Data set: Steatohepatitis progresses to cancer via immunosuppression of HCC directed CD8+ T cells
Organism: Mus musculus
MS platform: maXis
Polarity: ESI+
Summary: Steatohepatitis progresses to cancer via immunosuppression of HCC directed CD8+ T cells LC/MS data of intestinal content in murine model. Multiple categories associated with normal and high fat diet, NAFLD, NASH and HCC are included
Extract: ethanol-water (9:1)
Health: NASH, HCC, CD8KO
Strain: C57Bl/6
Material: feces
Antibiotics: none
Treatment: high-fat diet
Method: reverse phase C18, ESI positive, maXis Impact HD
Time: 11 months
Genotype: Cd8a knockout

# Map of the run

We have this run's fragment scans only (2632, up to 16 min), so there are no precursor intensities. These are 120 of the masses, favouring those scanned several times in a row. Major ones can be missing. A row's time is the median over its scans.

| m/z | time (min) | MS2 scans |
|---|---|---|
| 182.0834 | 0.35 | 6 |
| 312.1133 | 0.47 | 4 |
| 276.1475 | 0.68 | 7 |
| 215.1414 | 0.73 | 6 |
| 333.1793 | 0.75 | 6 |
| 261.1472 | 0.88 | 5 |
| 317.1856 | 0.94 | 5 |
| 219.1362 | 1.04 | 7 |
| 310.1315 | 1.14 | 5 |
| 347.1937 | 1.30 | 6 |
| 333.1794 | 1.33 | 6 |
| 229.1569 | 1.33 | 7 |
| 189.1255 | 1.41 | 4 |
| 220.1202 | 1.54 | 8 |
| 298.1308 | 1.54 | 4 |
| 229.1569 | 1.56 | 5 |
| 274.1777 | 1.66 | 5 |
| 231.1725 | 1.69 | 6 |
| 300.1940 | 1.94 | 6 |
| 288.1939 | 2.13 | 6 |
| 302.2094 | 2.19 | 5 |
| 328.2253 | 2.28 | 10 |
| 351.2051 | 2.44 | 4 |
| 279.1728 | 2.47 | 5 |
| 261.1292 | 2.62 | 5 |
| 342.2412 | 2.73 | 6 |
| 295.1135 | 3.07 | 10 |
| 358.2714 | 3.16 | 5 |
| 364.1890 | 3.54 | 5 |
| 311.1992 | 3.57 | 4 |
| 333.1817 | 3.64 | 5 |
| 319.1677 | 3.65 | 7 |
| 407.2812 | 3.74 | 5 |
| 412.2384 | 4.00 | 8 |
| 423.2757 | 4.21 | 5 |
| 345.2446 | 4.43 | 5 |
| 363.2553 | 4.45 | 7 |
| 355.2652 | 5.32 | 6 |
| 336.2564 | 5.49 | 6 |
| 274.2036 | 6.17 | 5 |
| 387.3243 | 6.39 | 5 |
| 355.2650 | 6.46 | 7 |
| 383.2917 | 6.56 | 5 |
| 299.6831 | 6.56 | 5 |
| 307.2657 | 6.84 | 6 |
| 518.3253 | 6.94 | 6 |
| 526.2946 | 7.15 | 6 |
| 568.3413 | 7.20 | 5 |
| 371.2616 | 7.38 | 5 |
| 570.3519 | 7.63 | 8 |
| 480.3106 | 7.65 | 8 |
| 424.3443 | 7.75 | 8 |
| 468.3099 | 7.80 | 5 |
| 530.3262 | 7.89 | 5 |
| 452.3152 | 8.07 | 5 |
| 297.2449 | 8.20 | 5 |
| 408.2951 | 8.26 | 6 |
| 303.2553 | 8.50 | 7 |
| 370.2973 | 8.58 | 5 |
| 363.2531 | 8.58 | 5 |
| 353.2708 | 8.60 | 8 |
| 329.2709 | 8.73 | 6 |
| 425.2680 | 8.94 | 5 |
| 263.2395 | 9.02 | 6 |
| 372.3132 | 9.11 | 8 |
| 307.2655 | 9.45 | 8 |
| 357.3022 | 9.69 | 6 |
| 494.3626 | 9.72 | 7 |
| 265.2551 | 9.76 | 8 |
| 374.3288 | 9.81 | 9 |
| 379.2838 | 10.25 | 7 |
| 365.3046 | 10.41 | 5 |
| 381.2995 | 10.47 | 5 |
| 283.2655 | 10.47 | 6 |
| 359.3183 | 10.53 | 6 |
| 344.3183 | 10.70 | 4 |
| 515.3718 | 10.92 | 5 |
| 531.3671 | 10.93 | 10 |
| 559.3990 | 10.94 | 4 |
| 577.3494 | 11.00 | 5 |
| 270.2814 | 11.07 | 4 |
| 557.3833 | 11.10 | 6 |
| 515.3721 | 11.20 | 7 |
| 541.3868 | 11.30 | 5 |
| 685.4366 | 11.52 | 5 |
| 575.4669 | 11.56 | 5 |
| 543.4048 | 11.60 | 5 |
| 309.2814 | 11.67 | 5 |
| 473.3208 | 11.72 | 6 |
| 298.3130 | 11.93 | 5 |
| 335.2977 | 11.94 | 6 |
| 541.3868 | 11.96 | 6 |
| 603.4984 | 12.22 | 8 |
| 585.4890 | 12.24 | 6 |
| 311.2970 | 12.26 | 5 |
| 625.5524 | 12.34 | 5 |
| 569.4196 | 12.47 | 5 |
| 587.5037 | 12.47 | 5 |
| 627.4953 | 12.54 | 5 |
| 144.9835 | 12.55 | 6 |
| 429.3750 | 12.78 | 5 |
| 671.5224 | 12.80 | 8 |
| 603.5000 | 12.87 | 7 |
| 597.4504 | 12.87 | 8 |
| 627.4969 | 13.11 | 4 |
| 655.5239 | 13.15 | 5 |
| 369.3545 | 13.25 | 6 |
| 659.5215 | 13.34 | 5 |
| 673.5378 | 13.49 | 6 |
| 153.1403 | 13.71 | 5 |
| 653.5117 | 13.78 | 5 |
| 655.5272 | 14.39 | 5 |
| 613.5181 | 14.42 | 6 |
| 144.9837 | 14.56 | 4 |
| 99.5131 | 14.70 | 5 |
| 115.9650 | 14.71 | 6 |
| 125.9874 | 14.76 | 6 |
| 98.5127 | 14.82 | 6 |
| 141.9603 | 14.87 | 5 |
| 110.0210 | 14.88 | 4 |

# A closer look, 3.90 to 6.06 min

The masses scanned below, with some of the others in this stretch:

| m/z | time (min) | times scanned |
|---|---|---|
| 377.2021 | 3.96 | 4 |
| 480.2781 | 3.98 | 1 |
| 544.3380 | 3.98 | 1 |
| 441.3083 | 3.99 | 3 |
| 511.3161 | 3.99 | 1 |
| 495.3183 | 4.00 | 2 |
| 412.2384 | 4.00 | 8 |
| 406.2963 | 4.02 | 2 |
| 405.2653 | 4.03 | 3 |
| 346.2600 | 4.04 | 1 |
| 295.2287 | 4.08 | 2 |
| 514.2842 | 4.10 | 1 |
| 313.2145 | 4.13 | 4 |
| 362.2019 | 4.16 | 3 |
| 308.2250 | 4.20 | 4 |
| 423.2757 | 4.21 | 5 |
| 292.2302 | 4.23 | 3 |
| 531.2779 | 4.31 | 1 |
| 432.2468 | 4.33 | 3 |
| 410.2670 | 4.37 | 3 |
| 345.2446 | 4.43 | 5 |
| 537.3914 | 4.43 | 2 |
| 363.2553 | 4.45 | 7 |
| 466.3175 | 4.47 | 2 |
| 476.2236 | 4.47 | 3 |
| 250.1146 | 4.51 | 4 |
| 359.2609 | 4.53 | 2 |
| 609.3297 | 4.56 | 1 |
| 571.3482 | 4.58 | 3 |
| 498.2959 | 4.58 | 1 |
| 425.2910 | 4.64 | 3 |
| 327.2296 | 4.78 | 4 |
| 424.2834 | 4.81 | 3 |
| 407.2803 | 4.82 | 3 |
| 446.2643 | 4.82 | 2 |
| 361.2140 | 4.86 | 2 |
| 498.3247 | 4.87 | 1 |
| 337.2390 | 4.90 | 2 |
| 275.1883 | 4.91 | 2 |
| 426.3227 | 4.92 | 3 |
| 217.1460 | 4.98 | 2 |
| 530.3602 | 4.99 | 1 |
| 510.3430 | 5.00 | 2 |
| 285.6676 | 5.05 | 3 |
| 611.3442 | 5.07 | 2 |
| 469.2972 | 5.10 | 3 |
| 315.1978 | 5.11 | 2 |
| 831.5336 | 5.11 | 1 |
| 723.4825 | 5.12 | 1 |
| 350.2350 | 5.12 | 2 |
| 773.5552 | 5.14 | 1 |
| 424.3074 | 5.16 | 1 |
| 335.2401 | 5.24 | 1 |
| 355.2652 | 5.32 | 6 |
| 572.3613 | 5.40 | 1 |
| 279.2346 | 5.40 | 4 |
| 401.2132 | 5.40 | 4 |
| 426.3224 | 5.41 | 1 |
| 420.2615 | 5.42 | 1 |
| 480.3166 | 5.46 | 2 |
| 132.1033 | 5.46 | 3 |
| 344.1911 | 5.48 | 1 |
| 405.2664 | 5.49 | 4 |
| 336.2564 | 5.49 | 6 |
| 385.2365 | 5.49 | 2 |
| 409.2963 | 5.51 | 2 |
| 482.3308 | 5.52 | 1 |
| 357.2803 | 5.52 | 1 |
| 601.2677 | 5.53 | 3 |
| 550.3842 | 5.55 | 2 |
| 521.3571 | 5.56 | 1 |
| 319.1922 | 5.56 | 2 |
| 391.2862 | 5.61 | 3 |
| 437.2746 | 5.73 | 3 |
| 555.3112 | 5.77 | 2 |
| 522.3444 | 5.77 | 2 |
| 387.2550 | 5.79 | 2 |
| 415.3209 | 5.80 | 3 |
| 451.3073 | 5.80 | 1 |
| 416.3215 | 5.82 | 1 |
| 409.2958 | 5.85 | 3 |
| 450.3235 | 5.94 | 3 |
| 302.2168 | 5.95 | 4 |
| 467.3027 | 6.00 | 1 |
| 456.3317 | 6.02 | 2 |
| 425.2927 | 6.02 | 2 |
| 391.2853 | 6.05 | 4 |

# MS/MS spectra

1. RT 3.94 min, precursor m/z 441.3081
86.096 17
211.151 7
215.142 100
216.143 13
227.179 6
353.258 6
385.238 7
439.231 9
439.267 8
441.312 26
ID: Ion C22H41N4O5+, likely [M+H]+ of C22H40N4O5; structure open. Likely class: Polypeptides. This scan alone may not settle the call.
Annotated peaks:
  441.312 precursor
  353.258 C18H33N4O3+
  227.179 C12H23N2O2+
  215.142 C10H19N2O3+
  211.151 C16H19+
Candidates for C22H40N4O5 [M+H]+, with the chance of each:
  0.04 CCC(C)C(NC(=O)C(N)CC(C)C)C(=O)N1CCCC1C(=O)NC(C(=O)O)C(C)C (in silico)
  0.04 CC(C)CC(N)C(=O)NC(CC(C)C)C(=O)N1CCCC1C(=O)NC(C(=O)O)C(C)C (in silico)
  0.03 CCC(C)C(N)C(=O)NC(C(=O)N1CCCC1C(=O)NC(C(=O)O)C(C)C)C(C)CC (in silico)
  0.89 none of these

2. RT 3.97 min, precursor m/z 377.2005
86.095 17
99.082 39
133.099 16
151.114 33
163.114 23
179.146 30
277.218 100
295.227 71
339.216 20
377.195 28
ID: By mass alone: 99.082 C6H11O+.

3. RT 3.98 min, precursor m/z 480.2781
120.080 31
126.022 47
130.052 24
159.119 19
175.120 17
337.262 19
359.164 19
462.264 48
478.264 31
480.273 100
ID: Unassigned.

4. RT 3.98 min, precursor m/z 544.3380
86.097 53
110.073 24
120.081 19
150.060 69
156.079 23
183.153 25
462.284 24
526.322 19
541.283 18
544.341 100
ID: By mass alone: 86.097 C5H12N+. Commonly read as 86.097 (leucine or isoleucine immonium), though other structures fit.

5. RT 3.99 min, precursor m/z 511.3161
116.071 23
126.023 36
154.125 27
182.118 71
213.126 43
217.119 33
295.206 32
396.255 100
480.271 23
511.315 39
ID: Ion C25H43N4O7+, likely [M+H]+ of C25H42N4O7; structure open.
Annotated peaks:
  511.315 precursor
  480.271 C24H38N3O7+
  217.119 C9H17N2O4+
  213.126 C10H17N2O3+
  182.118 C10H16NO2+
  154.125 C9H16NO+
  116.071 C5H10NO2+

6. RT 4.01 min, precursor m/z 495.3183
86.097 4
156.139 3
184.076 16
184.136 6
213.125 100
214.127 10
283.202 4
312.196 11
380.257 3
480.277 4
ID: Tentative composition C25H43N4O6+.
Annotated peaks:
  312.196 C15H26N3O4+
  213.125 C10H17N2O3+
  184.136 C10H18NO2+

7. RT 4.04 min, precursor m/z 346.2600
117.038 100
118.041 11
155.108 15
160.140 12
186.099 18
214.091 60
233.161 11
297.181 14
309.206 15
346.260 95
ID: Tentative composition C18H36NO5+. This scan alone may not settle the call. Much of the strong signal is not assigned to this ion.

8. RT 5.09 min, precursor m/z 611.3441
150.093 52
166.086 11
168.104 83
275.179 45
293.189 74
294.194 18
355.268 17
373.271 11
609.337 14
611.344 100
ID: Ion C33H47N4O7+, likely [M+H]+ of C33H46N4O7; structure open.
Annotated peaks:
  611.344 precursor
  373.271 C19H37N2O5+
  355.268 C24H35O2+
  293.189 C16H25N2O3+
  275.179 C16H23N2O2+
  168.104 C9H14NO2+
  150.093 C9H12NO+

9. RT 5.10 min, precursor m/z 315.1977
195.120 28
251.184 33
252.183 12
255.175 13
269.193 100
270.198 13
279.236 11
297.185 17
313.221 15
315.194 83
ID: Mass differences fit CH2O2 to 269.193, C2H4O2 to 255.175.

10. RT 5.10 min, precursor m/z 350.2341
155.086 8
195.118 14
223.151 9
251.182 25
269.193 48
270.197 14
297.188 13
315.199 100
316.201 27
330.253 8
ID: [M+NH4]+ of C20H28O4; a weak lead is CC(C)(O)c1ccc2c(c1)C(O)CC1C(C)(C(=O)O)CCCC21C or something close to it.
Annotated peaks:
  315.199 C20H27O3+
  297.188 C20H25O2+
  269.193 C19H25O+
  251.182 C19H23+
  223.151 C17H19+
  155.086 C12H11+
Candidates for C20H28O4 [M+NH4]+, with the chance of each:
  0.26 CC(C)(O)c1ccc2c(c1)C(O)CC1C(C)(C(=O)O)CCCC21C
  0.12 CC(CO)c1ccc2c(c1)C(O)CC1C(C)(C(=O)O)CCCC21C
  0.05 1beta,7beta-Dihydroxydehydroabietic acid, CC(C)c1ccc2c(c1)C(O)CC1C(C)(C(=O)O)CCC(O)C21C
  0.03 CC(C)(O)c1ccc2c(c1)CCC1C(C)(C(=O)O)CCC(O)C21C
  0.03 CC(O)(CO)c1ccc2c(c1)CCC1C(C)(C(=O)O)CCCC21C
  0.51 none of these

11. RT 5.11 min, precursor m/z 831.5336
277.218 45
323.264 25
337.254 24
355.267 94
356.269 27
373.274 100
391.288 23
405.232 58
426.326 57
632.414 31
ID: Unknown.

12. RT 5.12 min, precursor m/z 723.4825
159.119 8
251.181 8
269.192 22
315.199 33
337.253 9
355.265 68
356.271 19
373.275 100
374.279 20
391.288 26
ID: Tentative composition C42H68NaO8+. This scan alone may not settle the call.
Annotated peaks:
  391.288 C24H39O4+
  315.199 C20H27O3+
  269.192 C19H25O+

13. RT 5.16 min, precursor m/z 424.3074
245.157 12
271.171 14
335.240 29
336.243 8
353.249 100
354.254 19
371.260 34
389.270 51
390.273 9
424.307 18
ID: Likely 7-Ketodeoxycholic acid, CC(CCC(=O)O)C1CCC2C3C(=O)CC4CC(O)CCC4(C)C3CC(O)C12C or a close isomer (C24H38O5, [M+NH4]+).
Annotated peaks:
  424.307 precursor
  389.270 C24H37O4+
  371.260 C24H35O3+
  353.249 C24H33O2+
  335.240 C24H31O+
Candidates for C24H38O5 [M+NH4]+, with the chance of each:
  0.46 7-Ketodeoxycholic acid, CC(CCC(=O)O)C1CCC2C3C(=O)CC4CC(O)CCC4(C)C3CC(O)C12C
  0.54 none of these

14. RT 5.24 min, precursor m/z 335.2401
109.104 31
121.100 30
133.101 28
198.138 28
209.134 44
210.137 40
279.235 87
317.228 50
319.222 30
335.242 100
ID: Tentative composition C24H31O+. This ion alone may not settle the call. Much of the strong signal is not assigned to this ion.

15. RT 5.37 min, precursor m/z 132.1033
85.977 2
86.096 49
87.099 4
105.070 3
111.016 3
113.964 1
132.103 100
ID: [M+H]+ of C6H13NO2; a weak lead is Leucine, CC(C)CC(N)C(=O)O or something close to it. Likely class: Carboxylic acids and derivatives.
Annotated peaks:
  132.103 precursor
  86.096 C5H12N+

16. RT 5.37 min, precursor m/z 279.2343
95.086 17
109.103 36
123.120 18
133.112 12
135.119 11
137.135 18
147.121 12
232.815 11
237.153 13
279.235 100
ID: Tentative composition C18H31O2+.

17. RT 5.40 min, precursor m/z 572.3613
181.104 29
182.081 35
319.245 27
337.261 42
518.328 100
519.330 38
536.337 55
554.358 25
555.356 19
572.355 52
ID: Mass differences fit 2 H2O to 536.337, 3 H2O to 518.328.

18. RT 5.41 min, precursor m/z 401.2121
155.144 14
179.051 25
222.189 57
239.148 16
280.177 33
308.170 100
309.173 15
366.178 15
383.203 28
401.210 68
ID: Ion C19H33N2O5S+, likely [M+H]+ of C19H32N2O5S; structure open.
Annotated peaks:
  401.210 precursor
  383.203 C19H31N2O4S+
  366.178 C19H28NO4S+
  308.170 C17H26NO2S+
  280.177 C16H26NOS+
  239.148 C14H23OS+
  155.144 C10H19O+

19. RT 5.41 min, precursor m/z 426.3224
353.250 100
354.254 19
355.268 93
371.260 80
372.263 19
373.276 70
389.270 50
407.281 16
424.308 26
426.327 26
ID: Ion formula C24H44NO5+; adduct and structure open.

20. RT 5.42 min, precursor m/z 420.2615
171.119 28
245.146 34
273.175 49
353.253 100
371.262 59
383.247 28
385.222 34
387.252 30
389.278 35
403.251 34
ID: No annotation.

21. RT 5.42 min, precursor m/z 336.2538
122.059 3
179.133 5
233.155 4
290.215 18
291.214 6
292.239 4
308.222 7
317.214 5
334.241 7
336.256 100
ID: Ion formula C20H34NO3+; adduct and structure open. This scan alone may not settle the call.

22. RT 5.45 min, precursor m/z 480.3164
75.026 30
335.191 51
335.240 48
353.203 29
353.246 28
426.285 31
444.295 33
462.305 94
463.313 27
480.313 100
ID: [M+H]+ of C27H45NO4S; a weak lead is CSCCNC(=O)CCC(C)C1CCC2C3C(=O)CC4CC(O)CCC4(C)C3CC(O)C12C or something close to it.
Annotated peaks:
  480.313 precursor
  462.305 C27H44NO3S+
  444.295 C27H42NO2S+
  426.285 C27H40NOS+
  75.026 C3H7S+
Candidates for C27H45NO4S [M+H]+, with the chance of each:
  0.42 CSCCNC(=O)CCC(C)C1CCC2C3C(=O)CC4CC(O)CCC4(C)C3CC(O)C12C
  0.58 none of these

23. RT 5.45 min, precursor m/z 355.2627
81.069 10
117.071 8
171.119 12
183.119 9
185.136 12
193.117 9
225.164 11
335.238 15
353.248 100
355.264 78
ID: Ion formula C24H35O2+; adduct and structure open. This scan alone may not settle the call.

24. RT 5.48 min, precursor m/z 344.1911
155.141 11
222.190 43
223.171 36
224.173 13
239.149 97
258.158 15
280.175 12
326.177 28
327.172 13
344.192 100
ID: Tentative composition C17H30NO4S+. This scan alone may not settle the call.
Annotated peaks:
  344.192 precursor
  280.175 C16H26NOS+
  239.149 C14H23OS+
  223.171 C14H23O2+

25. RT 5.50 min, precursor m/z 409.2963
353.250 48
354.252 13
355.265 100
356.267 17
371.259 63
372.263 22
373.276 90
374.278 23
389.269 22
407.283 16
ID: Likely Muricholic acid, CC(CCC(=O)O)C1CCC2C3C(O)C(O)C4CC(O)CCC4(C)C3CCC12C or a close isomer (C24H40O5, [M+H]+).

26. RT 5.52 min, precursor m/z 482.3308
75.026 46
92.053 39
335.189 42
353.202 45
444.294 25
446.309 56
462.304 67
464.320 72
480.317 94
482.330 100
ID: Ion C27H48NO4S+, likely [M+H]+ of C27H47NO4S; structure open. Likely class: Steroids and steroid derivatives.
Annotated peaks:
  482.330 precursor
  464.320 C27H46NO3S+
  446.309 C27H44NO2S+
  92.053 C3H10NS+
  75.026 C3H7S+
Candidates for C27H47NO4S [M+H]+, with the chance of each:
  0.26 CSCCNC(=O)CCC(C)C1CCC2C3C(O)C(O)C4CC(O)CCC4(C)C3CCC12C
  0.11 CSCCNC(=O)CCC(C)C1CCC2C3C(O)CC4CC(O)CCC4(C)C3CC(O)C12C
  0.07 CSCCNC1CCC2(C)C(C1)CC(O)C1C2CC(O)C2(C)C(C(C)CCC(=O)O)CCC12
  0.56 none of these

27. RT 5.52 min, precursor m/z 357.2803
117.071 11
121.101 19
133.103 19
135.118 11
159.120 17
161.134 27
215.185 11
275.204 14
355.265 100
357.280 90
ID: Ion formula C24H37O2+; adduct and structure open.

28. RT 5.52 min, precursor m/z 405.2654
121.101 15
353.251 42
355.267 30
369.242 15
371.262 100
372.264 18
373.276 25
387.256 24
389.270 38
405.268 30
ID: Ion formula C24H37O5+; adduct and structure open.

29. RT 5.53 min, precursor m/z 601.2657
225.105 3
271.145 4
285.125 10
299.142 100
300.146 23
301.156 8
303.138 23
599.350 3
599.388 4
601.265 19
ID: Ion C33H37N4O7+, likely [M+H]+ of C33H36N4O7; structure open.
Annotated peaks:
  601.265 precursor
  301.156 C17H21N2O3+
  299.142 C17H19N2O3+
  285.125 C16H17N2O3+
  271.145 C16H19N2O2+

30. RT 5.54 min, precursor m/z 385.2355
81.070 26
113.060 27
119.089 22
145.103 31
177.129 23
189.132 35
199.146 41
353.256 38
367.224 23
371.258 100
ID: Tentative composition C24H33O4+. This scan alone may not settle the call. Much of the strong signal is not assigned to this ion.

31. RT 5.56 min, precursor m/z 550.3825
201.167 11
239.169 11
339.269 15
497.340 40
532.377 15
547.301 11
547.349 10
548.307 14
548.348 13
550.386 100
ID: Unassigned.

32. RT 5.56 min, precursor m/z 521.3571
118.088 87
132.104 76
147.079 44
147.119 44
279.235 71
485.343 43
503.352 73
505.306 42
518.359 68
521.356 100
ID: By mass alone: 132.104 C6H14NO2+, 118.088 C5H12NO2+.

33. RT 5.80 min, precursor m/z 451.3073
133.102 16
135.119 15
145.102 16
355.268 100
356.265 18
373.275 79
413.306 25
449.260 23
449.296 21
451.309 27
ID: Ion formula C26H43O6+; adduct and structure open.
Annotated peaks:
  451.309 precursor
  373.275 C24H37O3+
  355.268 C24H35O2+
  145.102 C11H13+
  133.102 C10H13+

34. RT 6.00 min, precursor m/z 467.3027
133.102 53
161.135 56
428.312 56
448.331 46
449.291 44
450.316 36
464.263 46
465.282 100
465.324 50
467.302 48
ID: Mass differences fit H2O to 449.291. By mass alone: 133.102 C10H13+.

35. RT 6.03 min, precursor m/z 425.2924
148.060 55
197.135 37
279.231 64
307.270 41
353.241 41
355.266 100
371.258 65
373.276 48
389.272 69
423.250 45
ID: Tentative composition C24H41O6+.

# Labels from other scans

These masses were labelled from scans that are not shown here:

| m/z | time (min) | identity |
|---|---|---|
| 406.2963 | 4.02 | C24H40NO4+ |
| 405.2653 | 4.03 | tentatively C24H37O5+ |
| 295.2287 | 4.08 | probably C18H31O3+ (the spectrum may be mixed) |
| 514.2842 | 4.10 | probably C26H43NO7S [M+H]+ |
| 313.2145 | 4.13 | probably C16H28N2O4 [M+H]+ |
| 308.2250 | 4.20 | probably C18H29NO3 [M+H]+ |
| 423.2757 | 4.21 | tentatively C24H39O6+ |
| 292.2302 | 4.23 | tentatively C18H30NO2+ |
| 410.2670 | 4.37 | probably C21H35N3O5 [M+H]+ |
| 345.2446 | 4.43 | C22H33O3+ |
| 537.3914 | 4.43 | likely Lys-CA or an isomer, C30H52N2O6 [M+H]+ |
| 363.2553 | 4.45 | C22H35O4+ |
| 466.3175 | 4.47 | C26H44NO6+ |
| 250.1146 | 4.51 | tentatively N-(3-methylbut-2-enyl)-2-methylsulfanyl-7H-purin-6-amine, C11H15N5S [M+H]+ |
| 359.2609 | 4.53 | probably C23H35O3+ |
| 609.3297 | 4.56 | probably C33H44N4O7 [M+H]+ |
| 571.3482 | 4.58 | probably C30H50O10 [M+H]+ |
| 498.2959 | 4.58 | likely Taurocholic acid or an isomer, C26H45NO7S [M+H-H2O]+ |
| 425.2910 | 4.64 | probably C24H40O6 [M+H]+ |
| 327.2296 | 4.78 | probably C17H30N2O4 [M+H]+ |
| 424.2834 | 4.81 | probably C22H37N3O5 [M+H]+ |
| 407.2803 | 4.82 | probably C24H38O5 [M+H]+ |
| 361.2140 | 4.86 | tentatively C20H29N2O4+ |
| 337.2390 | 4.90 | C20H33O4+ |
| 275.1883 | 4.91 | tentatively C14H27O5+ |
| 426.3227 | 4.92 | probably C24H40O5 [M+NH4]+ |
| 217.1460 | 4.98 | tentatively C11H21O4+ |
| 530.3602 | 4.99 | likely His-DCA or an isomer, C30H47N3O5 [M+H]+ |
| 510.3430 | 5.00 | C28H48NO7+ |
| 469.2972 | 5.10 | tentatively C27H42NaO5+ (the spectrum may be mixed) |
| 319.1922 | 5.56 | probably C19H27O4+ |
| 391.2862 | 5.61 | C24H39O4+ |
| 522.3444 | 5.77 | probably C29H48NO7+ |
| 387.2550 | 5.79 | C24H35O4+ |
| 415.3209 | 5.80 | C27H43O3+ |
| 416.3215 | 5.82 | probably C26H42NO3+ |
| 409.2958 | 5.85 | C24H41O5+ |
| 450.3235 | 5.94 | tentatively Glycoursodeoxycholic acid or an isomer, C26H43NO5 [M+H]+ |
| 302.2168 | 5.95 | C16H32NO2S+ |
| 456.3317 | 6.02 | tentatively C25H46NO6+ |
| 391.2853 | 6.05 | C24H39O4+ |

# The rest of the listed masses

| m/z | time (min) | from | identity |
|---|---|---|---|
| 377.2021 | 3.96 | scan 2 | unknown |
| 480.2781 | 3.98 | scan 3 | unknown |
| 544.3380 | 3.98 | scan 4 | unknown |
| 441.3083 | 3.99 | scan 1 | probably C22H40N4O5 [M+H]+ |
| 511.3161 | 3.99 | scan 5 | probably C25H42N4O7 [M+H]+ |
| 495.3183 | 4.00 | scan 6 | tentatively C25H43N4O6+ |
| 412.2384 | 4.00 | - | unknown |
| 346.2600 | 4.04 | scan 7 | tentatively C18H36NO5+ (the spectrum may be mixed) |
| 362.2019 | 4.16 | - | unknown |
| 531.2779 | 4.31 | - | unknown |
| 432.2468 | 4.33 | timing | probably [M+Na]+ of the molecule that gives 410.2670 (C21H35N3O5) |
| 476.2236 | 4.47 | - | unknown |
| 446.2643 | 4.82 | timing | probably [M+Na]+ of the molecule that gives 424.2834 (C22H37N3O5) |
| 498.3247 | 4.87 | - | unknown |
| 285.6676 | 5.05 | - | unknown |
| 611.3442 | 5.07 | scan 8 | probably C33H46N4O7 [M+H]+ |
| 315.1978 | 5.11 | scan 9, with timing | probably [M+H-H2O]+ of the molecule that gives 350.2350 (C20H28O4) |
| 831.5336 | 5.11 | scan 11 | unknown |
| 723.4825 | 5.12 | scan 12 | tentatively C42H68NaO8+ |
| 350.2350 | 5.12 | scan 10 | tentatively CC(C)(O)c1ccc2c(c1)C(O)CC1C(C)(C(=O)O)CCCC21C or an isomer, C20H28O4 [M+NH4]+ |
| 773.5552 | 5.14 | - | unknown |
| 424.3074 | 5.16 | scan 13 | likely 7-Ketodeoxycholic acid or an isomer, C24H38O5 [M+NH4]+ |
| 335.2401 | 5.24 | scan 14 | tentatively C24H31O+ (the spectrum may be mixed) |
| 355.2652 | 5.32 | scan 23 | probably C24H35O2+ |
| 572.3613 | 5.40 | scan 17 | unknown |
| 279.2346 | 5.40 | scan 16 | tentatively C18H31O2+ |
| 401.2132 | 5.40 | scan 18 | probably C19H32N2O5S [M+H]+ |
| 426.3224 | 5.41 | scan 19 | probably C24H44NO5+ |
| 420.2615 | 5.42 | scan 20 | unknown |
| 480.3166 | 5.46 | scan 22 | tentatively CSCCNC(=O)CCC(C)C1CCC2C3C(=O)CC4CC(O)CCC4(C)C3CC(O)C12C or an isomer, C27H45NO4S [M+H]+ |
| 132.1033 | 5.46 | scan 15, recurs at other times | tentatively Leucine or an isomer, C6H13NO2 [M+H]+ (perhaps background, or a peak's tail) |
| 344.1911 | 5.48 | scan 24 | tentatively C17H30NO4S+ |
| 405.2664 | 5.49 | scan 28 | probably C24H37O5+ |
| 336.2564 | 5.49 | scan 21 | probably C20H34NO3+ |
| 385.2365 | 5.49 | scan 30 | tentatively C24H33O4+ (the spectrum may be mixed) |
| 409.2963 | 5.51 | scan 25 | likely Muricholic acid or an isomer, C24H40O5 [M+H]+ |
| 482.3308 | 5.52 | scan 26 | probably C27H47NO4S [M+H]+ |
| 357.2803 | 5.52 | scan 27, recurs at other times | probably C24H37O2+ (perhaps background, or a peak's tail) |
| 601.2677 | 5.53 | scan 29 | probably C33H36N4O7 [M+H]+ |
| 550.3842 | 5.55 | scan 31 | unknown |
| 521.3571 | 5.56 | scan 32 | unknown |
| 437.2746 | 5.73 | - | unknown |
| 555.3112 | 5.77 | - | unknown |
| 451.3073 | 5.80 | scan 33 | C26H43O6+ |
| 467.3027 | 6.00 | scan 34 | unknown |
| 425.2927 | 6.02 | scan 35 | tentatively C24H41O6+ |

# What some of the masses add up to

- At 4.37 min, 2 masses probably come from one molecule, C21H35N3O5: 410.2670 [M+H]+ and 432.2468 [M+Na]+.
- At 4.81 min, 2 masses probably come from one molecule, C22H37N3O5: 424.2834 [M+H]+ and 446.2643 [M+Na]+.
- At 5.12 min, 2 masses probably come from one molecule, tentatively CC(C)(O)c1ccc2c(c1)C(O)CC1C(C)(C(=O)O)CCCC21C or an isomer (C20H28O4): 350.2350 [M+NH4]+ and 315.1978 [M+H-H2O]+.